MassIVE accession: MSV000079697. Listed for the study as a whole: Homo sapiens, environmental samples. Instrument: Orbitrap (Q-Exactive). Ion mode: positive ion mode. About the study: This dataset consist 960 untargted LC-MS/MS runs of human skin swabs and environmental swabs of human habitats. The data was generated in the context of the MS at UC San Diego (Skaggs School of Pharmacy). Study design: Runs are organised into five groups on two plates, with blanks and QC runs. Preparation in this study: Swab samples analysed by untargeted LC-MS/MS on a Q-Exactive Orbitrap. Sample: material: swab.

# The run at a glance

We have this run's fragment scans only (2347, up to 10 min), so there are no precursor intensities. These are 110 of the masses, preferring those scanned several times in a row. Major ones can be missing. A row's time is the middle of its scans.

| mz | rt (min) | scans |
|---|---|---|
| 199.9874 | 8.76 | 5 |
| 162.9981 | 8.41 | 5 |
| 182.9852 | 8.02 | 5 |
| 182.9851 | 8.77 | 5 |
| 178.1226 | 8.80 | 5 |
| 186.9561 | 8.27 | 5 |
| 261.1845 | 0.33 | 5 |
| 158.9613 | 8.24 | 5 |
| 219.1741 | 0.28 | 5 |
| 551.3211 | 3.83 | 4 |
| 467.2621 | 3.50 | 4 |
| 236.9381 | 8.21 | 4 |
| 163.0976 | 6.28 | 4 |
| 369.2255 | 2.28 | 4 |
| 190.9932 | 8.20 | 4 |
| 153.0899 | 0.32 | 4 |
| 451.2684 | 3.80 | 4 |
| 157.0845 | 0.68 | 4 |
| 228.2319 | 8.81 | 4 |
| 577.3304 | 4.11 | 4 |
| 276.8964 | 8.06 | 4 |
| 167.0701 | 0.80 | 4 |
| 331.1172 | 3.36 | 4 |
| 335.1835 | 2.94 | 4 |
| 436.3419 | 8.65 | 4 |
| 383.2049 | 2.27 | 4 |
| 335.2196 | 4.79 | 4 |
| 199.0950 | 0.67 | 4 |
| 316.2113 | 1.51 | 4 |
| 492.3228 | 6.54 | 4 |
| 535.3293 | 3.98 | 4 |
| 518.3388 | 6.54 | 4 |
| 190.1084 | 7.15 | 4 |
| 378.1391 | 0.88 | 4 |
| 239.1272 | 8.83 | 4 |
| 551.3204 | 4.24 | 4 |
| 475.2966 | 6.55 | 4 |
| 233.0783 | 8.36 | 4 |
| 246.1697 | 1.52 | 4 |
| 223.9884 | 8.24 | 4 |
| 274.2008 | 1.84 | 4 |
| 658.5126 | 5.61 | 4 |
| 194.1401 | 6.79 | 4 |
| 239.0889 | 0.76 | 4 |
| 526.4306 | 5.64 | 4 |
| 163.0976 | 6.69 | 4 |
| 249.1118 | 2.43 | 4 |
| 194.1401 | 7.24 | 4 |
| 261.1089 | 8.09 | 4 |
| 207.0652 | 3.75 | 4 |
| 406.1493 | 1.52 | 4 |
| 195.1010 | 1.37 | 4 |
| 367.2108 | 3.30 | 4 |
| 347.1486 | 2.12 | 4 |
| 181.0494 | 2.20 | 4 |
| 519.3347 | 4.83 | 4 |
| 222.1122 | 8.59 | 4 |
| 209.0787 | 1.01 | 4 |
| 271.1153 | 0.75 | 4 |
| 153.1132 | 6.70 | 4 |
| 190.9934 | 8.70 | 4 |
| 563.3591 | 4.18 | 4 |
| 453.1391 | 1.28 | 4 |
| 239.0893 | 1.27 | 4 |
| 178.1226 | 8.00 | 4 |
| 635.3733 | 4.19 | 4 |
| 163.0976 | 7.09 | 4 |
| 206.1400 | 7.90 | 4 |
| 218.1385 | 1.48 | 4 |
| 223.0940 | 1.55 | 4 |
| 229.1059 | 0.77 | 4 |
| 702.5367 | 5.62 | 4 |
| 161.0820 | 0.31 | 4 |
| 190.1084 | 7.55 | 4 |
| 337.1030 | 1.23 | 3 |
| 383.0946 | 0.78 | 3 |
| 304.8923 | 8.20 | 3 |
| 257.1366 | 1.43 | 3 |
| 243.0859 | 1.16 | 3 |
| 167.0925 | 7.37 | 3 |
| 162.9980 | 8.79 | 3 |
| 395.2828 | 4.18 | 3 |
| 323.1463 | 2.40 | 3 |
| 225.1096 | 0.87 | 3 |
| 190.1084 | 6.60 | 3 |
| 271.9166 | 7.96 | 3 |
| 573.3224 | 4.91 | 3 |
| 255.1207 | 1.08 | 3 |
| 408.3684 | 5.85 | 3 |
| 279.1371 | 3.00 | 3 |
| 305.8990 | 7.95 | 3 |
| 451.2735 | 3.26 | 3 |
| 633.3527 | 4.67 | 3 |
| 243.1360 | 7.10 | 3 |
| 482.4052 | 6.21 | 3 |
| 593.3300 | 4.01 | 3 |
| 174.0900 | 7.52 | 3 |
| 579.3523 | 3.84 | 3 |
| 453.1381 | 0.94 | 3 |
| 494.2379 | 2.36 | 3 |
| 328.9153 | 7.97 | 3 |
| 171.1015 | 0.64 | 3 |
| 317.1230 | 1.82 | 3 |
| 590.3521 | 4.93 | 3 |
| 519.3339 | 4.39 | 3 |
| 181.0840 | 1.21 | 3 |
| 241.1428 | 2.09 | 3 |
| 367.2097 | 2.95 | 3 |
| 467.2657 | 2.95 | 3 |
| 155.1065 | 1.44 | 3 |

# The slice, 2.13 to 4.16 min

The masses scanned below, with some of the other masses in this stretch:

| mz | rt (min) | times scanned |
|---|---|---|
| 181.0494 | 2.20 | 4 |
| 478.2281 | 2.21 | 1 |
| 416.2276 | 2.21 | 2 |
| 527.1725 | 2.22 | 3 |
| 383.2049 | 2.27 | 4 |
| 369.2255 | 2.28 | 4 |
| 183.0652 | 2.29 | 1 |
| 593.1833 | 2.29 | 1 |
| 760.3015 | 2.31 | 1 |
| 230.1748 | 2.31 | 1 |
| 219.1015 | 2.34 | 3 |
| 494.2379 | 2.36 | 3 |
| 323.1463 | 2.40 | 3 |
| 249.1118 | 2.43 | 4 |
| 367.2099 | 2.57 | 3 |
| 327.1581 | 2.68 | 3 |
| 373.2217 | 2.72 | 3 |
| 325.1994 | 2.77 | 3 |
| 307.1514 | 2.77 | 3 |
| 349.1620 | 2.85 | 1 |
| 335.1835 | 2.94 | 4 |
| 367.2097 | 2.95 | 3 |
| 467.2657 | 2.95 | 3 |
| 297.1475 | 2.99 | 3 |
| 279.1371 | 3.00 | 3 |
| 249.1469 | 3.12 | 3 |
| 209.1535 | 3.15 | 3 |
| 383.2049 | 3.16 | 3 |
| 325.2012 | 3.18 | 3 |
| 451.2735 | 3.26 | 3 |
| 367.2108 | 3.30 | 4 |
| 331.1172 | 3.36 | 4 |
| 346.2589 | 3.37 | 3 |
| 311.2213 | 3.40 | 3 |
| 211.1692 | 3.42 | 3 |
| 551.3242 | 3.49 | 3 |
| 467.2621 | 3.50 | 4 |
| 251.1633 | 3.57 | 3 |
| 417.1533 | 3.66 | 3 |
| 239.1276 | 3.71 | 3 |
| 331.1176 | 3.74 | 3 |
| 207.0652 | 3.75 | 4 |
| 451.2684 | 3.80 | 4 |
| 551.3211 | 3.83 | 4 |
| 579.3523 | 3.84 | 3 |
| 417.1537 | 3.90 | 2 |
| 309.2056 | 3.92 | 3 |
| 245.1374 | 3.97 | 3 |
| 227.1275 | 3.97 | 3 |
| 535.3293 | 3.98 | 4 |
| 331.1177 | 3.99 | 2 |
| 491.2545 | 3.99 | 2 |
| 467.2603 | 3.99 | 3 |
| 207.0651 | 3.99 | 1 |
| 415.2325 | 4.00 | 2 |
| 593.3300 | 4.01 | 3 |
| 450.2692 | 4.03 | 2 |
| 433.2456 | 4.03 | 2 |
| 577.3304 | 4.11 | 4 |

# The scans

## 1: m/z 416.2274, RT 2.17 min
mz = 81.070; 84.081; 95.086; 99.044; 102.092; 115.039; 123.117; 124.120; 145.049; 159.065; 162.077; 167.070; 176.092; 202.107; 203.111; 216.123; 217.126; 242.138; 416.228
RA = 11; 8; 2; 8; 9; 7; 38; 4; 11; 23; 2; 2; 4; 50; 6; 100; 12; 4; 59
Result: Likely formula C20H33NO8 ([M+H]+, ion C20H34NO8+). (p = 0.96).
Peak formulas, by exact mass: 81.070: C6H9+; 84.081: C5H10N+; 99.044: C5H7O2+; 102.092: C5H12NO+; 115.039: C5H7O3+; 123.117: C9H15+; 145.049: C6H9O4+; 159.065: C7H11O4+; 176.092: C7H14NO4+; 202.107: C9H16NO4+; 216.123: C10H18NO4+; 416.228: C20H34NO8+ precursor

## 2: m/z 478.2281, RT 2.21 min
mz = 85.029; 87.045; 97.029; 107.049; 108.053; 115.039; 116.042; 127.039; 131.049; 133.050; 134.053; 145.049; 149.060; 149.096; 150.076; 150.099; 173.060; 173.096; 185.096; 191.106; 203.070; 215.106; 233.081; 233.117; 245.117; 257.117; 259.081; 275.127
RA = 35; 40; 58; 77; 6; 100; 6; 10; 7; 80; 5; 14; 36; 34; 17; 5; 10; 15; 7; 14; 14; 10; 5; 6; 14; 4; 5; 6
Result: Level 2: C21H32O11 | [M+NH4]+ | CC(CCc1ccc(O)cc1)OC1OC(COC2OCC(O)(CO)C2O)C(O)C(O)C1O No standard was run, so an isomer is possible.
Peak formulas, by exact mass: 85.029: C4H5O2+; 87.045: C4H7O2+; 97.029: C5H5O2+; 107.049: C7H7O+; 115.039: C5H7O3+; 127.039: C6H7O3+; 131.049: C9H7O+; 133.050: C5H9O4+; 145.049: C6H9O4+; 149.060: C9H9O2+; 150.076: C5H12NO4+; 173.060: C11H9O2+; 173.096: C12H13O+; 185.096: C13H13O+; 191.106: C12H15O2+; 203.070: C12H11O3+; 215.106: C14H15O2+; 233.081: C13H13O4+; 233.117: C14H17O3+; 245.117: C15H17O3+; 257.117: C16H17O3+; 259.081: C11H15O7+

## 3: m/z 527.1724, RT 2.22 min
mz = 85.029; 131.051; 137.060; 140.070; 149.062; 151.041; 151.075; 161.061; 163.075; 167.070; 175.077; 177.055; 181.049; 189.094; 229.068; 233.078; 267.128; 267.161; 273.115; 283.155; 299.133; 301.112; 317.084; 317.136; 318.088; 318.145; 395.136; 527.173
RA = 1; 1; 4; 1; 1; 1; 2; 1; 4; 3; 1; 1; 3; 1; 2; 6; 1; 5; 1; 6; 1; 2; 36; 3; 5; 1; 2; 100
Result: Likely formula C22H32O13 ([M+Na]+, ion C22H32NaO13+). (p = 0.97).
Peak formulas, by exact mass: 137.060: C8H9O2+; 151.075: C9H11O2+; 163.075: C10H11O2+; 167.070: C9H11O3+; 181.049: C9H9O4+; 229.068: C8H14NaO6+; 233.078: C11H14NaO4+; 299.133: C11H23O9+; 301.112: C10H21O10+; 317.084: C11H18NaO9+; 317.136: C16H22NaO5+; 527.173: C22H32NaO13+ precursor
Ranked candidates for C22H32O13 [M+Na]+: COc1cc(C=CCO)cc(OC)c1OC1OC(COC2OCC(O)(CO)C2O)C(O)C(O)C1O (0.18); none of these (0.82)

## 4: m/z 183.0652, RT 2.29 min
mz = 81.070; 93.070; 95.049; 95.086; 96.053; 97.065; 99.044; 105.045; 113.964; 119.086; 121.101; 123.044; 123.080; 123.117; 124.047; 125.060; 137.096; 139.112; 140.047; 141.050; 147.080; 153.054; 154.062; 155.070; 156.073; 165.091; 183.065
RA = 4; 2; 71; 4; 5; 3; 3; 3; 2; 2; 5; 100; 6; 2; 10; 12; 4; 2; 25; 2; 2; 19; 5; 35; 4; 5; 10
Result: Likely formula C9H10O4 ([M+H]+, ion C9H11O4+). (p = 0.98).
Peak formulas, by exact mass: 95.049: C6H7O+; 95.086: C7H11+; 123.044: C7H7O2+; 125.060: C7H9O2+; 140.047: C7H8O3+•; 153.054: C8H9O3+; 155.070: C8H11O3+; 183.065: C9H11O4+ precursor
Ranked candidates for C9H10O4 [M+H]+: Syringaldehyde, COc1cc(C=O)cc(OC)c1O (0.29); 5-hydroxy-2,4-dimethoxybenzaldehyde, COc1cc(OC)c(C=O)cc1O (0.03); 4-hydroxy-2,5-dimethoxybenzaldehyde, COc1cc(C=O)c(OC)cc1O (0.03); none of these (0.65)

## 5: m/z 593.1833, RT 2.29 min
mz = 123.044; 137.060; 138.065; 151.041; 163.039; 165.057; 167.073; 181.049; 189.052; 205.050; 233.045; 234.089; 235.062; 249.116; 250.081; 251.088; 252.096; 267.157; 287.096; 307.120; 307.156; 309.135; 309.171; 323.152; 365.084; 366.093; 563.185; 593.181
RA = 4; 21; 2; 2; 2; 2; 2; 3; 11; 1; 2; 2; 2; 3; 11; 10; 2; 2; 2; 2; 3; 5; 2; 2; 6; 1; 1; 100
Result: Likely formula C26H34O14 ([M+Na]+, ion C26H34NaO14+). (p = 0.92).
Peak formulas, by exact mass: 123.044: C7H7O2+; 137.060: C8H9O2+; 163.039: C9H7O3+; 181.049: C9H9O4+; 189.052: C9H10NaO3+; 205.050: C11H9O4+; 250.081: C11H15NaO5+•; 251.088: C11H16NaO5+; 267.157: C13H24NaO4+; 287.096: C9H19O10+; 365.084: C15H18NaO9+; 593.181: C26H34NaO14+ precursor

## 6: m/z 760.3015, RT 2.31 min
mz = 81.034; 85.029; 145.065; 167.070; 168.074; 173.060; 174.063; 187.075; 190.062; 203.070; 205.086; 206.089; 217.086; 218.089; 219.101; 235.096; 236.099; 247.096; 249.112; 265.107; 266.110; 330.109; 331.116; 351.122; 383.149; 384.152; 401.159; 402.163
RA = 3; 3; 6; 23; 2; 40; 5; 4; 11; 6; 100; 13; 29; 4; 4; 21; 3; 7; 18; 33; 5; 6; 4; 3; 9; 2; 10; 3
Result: [M+NH4]+ of Eleutheroside E (C34H46O18); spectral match. O(c1c(OC)cc(C2OCC3C(c4cc(OC)c(OC5OC(CO)C(O)C(O)C5O)c(OC)c4)OCC23)cc1OC)C1OC(CO)C(O)C(O)C1O Regioisomers cannot be ruled out by MS2.
Peak formulas, by exact mass: 81.034: C5H5O+; 85.029: C4H5O2+; 145.065: C10H9O+; 167.070: C9H11O3+; 173.060: C11H9O2+; 187.075: C12H11O2+; 190.062: C11H10O3+•; 203.070: C12H11O3+; 205.086: C12H13O3+; 217.086: C13H13O3+; 219.101: C13H15O3+; 235.096: C13H15O4+; 247.096: C14H15O4+; 265.107: C14H17O5+; 351.122: C21H19O5+; 383.149: C22H23O6+; 401.159: C22H25O7+

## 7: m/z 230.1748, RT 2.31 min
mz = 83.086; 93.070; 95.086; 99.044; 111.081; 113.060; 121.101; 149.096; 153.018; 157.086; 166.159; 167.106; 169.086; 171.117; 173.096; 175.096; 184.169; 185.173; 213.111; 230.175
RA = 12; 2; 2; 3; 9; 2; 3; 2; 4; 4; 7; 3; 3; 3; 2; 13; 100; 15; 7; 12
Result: Likely formula C12H23NO3 ([M+H]+, ion C12H24NO3+). (p = 0.98). Likely class: Carboxylic acids and derivatives.
Peak formulas, by exact mass: 83.086: C6H11+; 111.081: C7H11O+; 157.086: C8H13O3+; 166.159: C11H20N+; 184.169: C11H22NO+; 230.175: C12H24NO3+ precursor

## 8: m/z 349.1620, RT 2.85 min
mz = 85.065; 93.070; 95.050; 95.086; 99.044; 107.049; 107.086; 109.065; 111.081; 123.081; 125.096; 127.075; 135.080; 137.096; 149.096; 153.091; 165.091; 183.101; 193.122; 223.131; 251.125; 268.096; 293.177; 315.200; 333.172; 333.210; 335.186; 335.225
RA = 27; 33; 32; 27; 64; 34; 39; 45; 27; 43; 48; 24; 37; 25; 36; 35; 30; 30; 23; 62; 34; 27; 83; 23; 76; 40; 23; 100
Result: Best ion formula, uncertain: C17H26NaO6+. May be an in-source fragment. (p = 0.70).
Peak formulas, by exact mass: 85.065: C5H9O+; 93.070: C7H9+; 95.050: C6H7O+; 95.086: C7H11+; 99.044: C5H7O2+; 107.049: C7H7O+; 107.086: C8H11+; 109.065: C7H9O+; 111.081: C7H11O+; 127.075: C7H11O2+; 137.096: C9H13O+; 165.091: C10H13O2+; 183.101: C10H15O3+; 193.122: C12H17O2+; 223.131: C11H20NaO3+; 251.125: C12H20NaO4+

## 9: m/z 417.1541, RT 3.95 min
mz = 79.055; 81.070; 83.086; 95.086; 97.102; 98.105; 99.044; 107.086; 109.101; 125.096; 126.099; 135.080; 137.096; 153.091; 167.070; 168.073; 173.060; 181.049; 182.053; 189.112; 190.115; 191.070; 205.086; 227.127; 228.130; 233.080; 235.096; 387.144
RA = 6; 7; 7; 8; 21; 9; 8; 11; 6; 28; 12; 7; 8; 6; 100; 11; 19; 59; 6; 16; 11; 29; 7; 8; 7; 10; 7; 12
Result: Composition C22H25O8+; not identified further. (p = 0.97).
Peak formulas, by exact mass: 79.055: C6H7+; 81.070: C6H9+; 83.086: C6H11+; 95.086: C7H11+; 97.102: C7H13+; 99.044: C5H7O2+; 107.086: C8H11+; 109.101: C8H13+; 137.096: C9H13O+; 167.070: C9H11O3+; 173.060: C11H9O2+; 181.049: C9H9O4+; 189.112: C9H17O4+; 191.070: C11H11O3+; 205.086: C12H13O3+; 227.127: C12H19O4+; 233.080: C13H13O4+; 235.096: C13H15O4+; 387.144: C21H23O7+

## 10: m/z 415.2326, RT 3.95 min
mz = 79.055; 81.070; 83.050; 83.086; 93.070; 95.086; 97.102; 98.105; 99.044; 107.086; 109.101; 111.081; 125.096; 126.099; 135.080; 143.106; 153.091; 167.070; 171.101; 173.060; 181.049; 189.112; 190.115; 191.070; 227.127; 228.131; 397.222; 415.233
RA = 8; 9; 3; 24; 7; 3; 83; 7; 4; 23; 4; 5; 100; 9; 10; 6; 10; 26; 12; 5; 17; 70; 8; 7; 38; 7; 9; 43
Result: Composition C21H35O8+; not identified further. (p = 0.94).
Peak formulas, by exact mass: 79.055: C6H7+; 81.070: C6H9+; 83.086: C6H11+; 93.070: C7H9+; 97.102: C7H13+; 107.086: C8H11+; 111.081: C7H11O+; 143.106: C8H15O2+; 167.070: C9H11O3+; 171.101: C9H15O3+; 173.060: C11H9O2+; 181.049: C9H9O4+; 189.112: C9H17O4+; 191.070: C11H11O3+; 227.127: C12H19O4+; 397.222: C21H33O7+; 415.233: C21H35O8+ precursor

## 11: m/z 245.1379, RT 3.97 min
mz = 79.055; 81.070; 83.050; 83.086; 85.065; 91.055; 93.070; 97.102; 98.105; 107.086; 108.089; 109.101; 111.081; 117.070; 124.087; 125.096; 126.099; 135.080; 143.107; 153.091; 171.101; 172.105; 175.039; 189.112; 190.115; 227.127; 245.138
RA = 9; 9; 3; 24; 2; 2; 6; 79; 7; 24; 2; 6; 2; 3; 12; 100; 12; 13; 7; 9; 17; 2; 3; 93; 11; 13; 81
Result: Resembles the [M+H]+ spectrum of Diethyl 2-methyl-3-oxosuccinate (CCOC(=O)C(=O)C(C)C(=O)OCC, m/z 203.0914); the precursor differs by +C3H6. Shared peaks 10, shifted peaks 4. Ion C12H21O5+, neutral C12H20O5. The link is tentative.
Peak formulas, by exact mass: 79.055: C6H7+; 81.070: C6H9+; 83.086: C6H11+; 93.070: C7H9+; 97.102: C7H13+; 107.086: C8H11+; 109.101: C8H13+; 111.081: C7H11O+; 171.101: C9H15O3+; 189.112: C9H17O4+; 245.138: C12H21O5+ precursor

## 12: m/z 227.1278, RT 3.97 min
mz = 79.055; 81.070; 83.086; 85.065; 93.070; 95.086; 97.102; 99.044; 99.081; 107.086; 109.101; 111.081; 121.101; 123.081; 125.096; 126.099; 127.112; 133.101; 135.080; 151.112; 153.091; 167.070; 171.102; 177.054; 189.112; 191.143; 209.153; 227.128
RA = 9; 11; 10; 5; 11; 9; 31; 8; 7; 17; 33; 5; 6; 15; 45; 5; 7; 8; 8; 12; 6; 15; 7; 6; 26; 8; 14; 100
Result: Comes out with scan 11, and together they fit one molecule, C12H20O5, as [M+H]+ there and [M+H-H2O]+ here. So this ion is probably C12H19O4+.
Peak formulas, by exact mass: 79.055: C6H7+; 81.070: C6H9+; 83.086: C6H11+; 85.065: C5H9O+; 93.070: C7H9+; 95.086: C7H11+; 97.102: C7H13+; 99.044: C5H7O2+; 99.081: C6H11O+; 107.086: C8H11+; 109.101: C8H13+; 111.081: C7H11O+; 127.112: C8H15O+; 151.112: C10H15O+; 167.070: C9H11O3+; 171.102: C9H15O3+; 189.112: C9H17O4+; 227.128: C12H19O4+ precursor

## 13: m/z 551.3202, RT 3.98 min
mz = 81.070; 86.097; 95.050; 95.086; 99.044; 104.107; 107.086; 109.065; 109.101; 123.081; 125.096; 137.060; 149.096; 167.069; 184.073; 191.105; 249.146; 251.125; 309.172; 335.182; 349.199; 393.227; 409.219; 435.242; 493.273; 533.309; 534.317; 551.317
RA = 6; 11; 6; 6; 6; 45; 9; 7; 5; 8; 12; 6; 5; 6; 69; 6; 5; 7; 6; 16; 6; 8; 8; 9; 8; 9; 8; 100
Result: Neutral losses: H2O to 533.309. By mass alone: 109.101 C8H13+, 109.065 C7H9O+, 107.086 C8H11+, 104.107 C5H14NO+, 99.044 C5H7O2+, 95.086 C7H11+, 95.050 C6H7O+, 86.097 C5H12N+, 81.070 C6H9+.

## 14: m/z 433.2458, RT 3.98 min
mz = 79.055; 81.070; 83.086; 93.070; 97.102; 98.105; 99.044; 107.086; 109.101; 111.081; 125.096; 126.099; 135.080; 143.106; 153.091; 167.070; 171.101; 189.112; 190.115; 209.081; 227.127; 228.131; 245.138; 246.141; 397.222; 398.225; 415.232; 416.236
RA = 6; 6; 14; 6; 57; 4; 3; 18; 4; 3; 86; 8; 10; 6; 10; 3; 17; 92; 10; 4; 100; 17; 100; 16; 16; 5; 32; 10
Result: By mass alone: 171.101 C9H15O3+, 143.106 C8H15O2+, 107.086 C8H11+, 97.102 C7H13+, 93.070 C7H9+, 83.086 C6H11+, 81.070 C6H9+, 79.055 C6H7+.

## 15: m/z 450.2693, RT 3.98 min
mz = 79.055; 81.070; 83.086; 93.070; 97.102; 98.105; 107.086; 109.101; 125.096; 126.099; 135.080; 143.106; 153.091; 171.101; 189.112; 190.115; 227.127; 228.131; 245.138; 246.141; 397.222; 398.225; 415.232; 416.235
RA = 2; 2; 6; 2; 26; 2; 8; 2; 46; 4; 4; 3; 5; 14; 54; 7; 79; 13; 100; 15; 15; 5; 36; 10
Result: Best ion formula, uncertain: C21H40NO9+.
Peak formulas, by exact mass: 83.086: C6H11+; 97.102: C7H13+; 107.086: C8H11+; 171.101: C9H15O3+; 189.112: C9H17O4+; 227.127: C12H19O4+; 245.138: C12H21O5+; 397.222: C21H33O7+; 415.232: C21H35O8+

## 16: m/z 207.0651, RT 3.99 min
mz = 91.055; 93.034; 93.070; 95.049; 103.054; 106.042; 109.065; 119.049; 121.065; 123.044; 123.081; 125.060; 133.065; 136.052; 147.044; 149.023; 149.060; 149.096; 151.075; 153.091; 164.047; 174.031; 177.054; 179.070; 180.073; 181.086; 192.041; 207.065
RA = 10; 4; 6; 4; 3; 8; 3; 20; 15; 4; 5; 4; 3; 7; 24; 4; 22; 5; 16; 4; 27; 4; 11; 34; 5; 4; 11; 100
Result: Composition C11H11O4+; not identified further. (p = 1.00).
Peak formulas, by exact mass: 91.055: C7H7+; 93.034: C6H5O+; 93.070: C7H9+; 95.049: C6H7O+; 103.054: C8H7+; 106.042: C7H6O+•; 109.065: C7H9O+; 119.049: C8H7O+; 121.065: C8H9O+; 123.044: C7H7O2+; 125.060: C7H9O2+; 133.065: C9H9O+; 136.052: C8H8O2+•; 147.044: C9H7O2+; 149.023: C8H5O3+; 149.060: C9H9O2+; 151.075: C9H11O2+; 164.047: C9H8O3+•; 174.031: C10H6O3+•; 177.054: C10H9O3+; 179.070: C10H11O3+; 192.041: C10H8O4+•; 207.065: C11H11O4+ precursor
Ranked candidates: 4-(hydroxymethyl)-5,7-dimethoxy-3H-2-benzofuran-1-one, COc1cc(OC)c2c(c1CO)COC2=O as [M+H-H2O]+ (0.07); 5,7-dimethoxy-1-benzofuran-2-carbaldehyde, COc1cc(OC)c2oc(C=O)cc2c1 as [M+H]+ (0.04); none of these (0.89)

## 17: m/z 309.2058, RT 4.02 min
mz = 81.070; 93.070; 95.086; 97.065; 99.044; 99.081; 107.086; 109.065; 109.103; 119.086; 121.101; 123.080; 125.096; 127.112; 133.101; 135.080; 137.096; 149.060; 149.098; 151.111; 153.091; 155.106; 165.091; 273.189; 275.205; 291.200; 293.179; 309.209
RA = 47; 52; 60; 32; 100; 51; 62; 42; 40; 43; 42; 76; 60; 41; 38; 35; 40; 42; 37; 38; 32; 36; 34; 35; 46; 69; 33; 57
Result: By mass alone: 155.106 C9H15O2+, 151.111 C10H15O+, 137.096 C9H13O+, 127.112 C8H15O+, 119.086 C9H11+, 109.065 C7H9O+, 107.086 C8H11+, 99.081 C6H11O+, 99.044 C5H7O2+, 97.065 C6H9O+, 95.086 C7H11+, 93.070 C7H9+, 81.070 C6H9+.

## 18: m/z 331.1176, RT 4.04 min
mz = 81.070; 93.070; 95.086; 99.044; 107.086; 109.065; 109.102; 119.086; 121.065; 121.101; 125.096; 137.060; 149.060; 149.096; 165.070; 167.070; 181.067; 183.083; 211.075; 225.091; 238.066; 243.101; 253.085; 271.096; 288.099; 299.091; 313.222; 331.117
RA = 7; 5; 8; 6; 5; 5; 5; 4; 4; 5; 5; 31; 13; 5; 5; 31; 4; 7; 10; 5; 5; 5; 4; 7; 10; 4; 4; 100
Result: Likely formula C18H18O6 ([M+H]+, ion C18H19O6+). (p = 0.81).
Peak formulas, by exact mass: 81.070: C6H9+; 93.070: C7H9+; 95.086: C7H11+; 99.044: C5H7O2+; 107.086: C8H11+; 109.065: C7H9O+; 109.102: C8H13+; 119.086: C9H11+; 121.065: C8H9O+; 137.060: C8H9O2+; 149.060: C9H9O2+; 165.070: C13H9+; 167.070: C9H11O3+; 211.075: C14H11O2+; 225.091: C15H13O2+; 243.101: C15H15O3+; 253.085: C16H13O3+; 271.096: C16H15O4+; 288.099: C16H16O5+•; 299.091: C17H15O5+; 331.117: C18H19O6+ precursor

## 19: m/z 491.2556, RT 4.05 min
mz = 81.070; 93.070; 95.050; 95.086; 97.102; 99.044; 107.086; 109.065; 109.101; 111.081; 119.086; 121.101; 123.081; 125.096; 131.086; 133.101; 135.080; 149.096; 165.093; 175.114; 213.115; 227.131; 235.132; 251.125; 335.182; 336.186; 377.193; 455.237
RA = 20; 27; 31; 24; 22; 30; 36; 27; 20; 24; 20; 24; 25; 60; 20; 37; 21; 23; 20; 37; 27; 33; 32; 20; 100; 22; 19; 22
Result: By mass alone: 131.086 C10H11+, 119.086 C9H11+, 111.081 C7H11O+, 109.101 C8H13+, 109.065 C7H9O+, 107.086 C8H11+, 99.044 C5H7O2+, 97.102 C7H13+, 95.086 C7H11+, 95.050 C6H7O+, 93.070 C7H9+, 81.070 C6H9+.

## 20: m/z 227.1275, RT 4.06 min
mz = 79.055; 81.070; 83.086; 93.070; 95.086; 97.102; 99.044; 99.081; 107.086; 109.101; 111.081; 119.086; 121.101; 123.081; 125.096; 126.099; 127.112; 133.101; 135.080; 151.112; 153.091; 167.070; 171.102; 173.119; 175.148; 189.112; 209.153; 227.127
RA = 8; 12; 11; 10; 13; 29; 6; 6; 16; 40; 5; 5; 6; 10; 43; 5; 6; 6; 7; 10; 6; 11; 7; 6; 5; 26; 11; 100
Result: Appears at about the same time as scan 11, and the two masses fit one molecule, C12H20O5, as [M+H]+ there and [M+H-H2O]+ here. The ion is then C12H19O4+.
Peak formulas, by exact mass: 79.055: C6H7+; 81.070: C6H9+; 83.086: C6H11+; 93.070: C7H9+; 95.086: C7H11+; 97.102: C7H13+; 99.044: C5H7O2+; 99.081: C6H11O+; 107.086: C8H11+; 109.101: C8H13+; 111.081: C7H11O+; 119.086: C9H11+; 127.112: C8H15O+; 151.112: C10H15O+; 167.070: C9H11O3+; 171.102: C9H15O3+; 189.112: C9H17O4+; 227.127: C12H19O4+ precursor

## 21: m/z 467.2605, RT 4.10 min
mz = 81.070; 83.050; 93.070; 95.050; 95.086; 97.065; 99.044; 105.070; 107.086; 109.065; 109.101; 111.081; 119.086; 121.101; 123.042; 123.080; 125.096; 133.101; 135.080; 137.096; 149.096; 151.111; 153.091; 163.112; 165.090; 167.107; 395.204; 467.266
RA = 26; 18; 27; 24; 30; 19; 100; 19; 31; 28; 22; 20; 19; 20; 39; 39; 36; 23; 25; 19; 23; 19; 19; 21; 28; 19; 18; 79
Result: By mass alone: 163.112 C11H15O+, 151.111 C10H15O+, 137.096 C9H13O+, 119.086 C9H11+, 111.081 C7H11O+, 109.101 C8H13+, 109.065 C7H9O+, 107.086 C8H11+, 105.070 C8H9+, 99.044 C5H7O2+, 97.065 C6H9O+, 95.086 C7H11+, 95.050 C6H7O+, 93.070 C7H9+, 83.050 C5H7O+, 81.070 C6H9+. Tentative formulas, best first: C23H40NaO8+ 0.09.

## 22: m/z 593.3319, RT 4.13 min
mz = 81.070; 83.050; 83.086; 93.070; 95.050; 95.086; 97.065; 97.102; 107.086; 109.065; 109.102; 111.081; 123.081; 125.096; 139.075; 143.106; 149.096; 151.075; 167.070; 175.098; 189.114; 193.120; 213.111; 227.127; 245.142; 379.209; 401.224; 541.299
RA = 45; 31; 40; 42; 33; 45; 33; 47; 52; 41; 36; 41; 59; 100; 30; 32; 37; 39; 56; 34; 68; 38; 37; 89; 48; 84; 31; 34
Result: By mass alone: 143.106 C8H15O2+, 111.081 C7H11O+, 109.102 C8H13+, 109.065 C7H9O+, 107.086 C8H11+, 97.102 C7H13+, 97.065 C6H9O+, 95.086 C7H11+, 95.050 C6H7O+, 93.070 C7H9+, 83.086 C6H11+, 83.050 C5H7O+, 81.070 C6H9+.

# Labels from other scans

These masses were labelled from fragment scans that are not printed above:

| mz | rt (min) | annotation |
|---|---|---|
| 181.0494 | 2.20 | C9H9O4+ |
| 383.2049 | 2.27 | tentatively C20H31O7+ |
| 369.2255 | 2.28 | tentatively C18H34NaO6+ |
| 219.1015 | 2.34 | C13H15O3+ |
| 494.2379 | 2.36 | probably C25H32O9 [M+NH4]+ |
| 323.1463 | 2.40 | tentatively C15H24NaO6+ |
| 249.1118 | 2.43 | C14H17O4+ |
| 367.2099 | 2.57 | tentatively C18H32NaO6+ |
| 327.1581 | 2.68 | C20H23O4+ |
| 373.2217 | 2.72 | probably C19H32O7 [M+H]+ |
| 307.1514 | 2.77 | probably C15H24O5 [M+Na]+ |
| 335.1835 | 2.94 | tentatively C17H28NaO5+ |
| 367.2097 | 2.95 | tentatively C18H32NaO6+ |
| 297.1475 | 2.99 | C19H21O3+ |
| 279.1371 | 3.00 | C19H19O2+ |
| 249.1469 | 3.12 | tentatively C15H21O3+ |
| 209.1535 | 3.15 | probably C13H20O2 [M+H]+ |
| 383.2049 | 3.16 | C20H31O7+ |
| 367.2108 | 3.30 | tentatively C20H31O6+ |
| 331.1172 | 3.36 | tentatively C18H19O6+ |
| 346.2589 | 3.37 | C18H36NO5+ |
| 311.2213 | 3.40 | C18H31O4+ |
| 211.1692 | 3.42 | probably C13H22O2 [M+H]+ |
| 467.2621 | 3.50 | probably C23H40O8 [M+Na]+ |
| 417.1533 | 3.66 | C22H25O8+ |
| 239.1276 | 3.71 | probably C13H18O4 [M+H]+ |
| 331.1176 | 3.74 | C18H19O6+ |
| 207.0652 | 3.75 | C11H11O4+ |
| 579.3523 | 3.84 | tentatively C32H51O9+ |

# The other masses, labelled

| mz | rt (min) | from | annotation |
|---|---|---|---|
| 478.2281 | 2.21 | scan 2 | putatively CC(CCc1ccc(O)cc1)OC1OC(COC2OCC(O)(CO)C2O)C(O)C(O)C1O or an isomer, C21H32O11 [M+NH4]+ |
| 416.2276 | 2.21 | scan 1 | probably C20H33NO8 [M+H]+ |
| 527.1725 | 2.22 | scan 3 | probably C22H32O13 [M+Na]+ |
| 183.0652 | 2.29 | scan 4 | probably C9H10O4 [M+H]+ |
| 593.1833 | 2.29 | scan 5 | probably C26H34O14 [M+Na]+ |
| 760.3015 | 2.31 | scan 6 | putatively Eleutheroside E or an isomer, C34H46O18 [M+NH4]+ |
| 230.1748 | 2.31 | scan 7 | probably C12H23NO3 [M+H]+ |
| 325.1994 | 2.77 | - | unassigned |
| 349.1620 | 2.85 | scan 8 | tentatively C17H26NaO6+ |
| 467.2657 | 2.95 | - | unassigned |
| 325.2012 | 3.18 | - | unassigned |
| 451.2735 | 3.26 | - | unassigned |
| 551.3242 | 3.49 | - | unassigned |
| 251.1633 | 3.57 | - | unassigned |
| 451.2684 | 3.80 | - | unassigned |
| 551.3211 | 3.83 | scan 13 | unassigned |
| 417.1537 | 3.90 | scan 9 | C22H25O8+ |
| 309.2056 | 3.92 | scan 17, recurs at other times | unassigned (perhaps background, or a peak's tail) |
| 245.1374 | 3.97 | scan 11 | probably C12H20O5 [M+H]+ |
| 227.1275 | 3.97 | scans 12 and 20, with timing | probably [M+H-H2O]+ of the molecule that gives 245.1374 (C12H20O5) |
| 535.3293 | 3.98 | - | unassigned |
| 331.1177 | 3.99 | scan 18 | probably C18H18O6 [M+H]+ |
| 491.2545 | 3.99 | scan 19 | unassigned |
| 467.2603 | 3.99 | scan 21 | unassigned |
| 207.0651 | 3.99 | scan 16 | C11H11O4+ |
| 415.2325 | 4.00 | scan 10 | C21H35O8+ |
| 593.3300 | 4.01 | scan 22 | unassigned |
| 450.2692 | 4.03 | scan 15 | tentatively C21H40NO9+ |
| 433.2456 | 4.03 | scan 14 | unassigned |
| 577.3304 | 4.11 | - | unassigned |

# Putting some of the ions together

- At 3.97 min, 2 masses probably come from one molecule, C12H20O5: 245.1374 [M+H]+ and 227.1275 [M+H-H2O]+.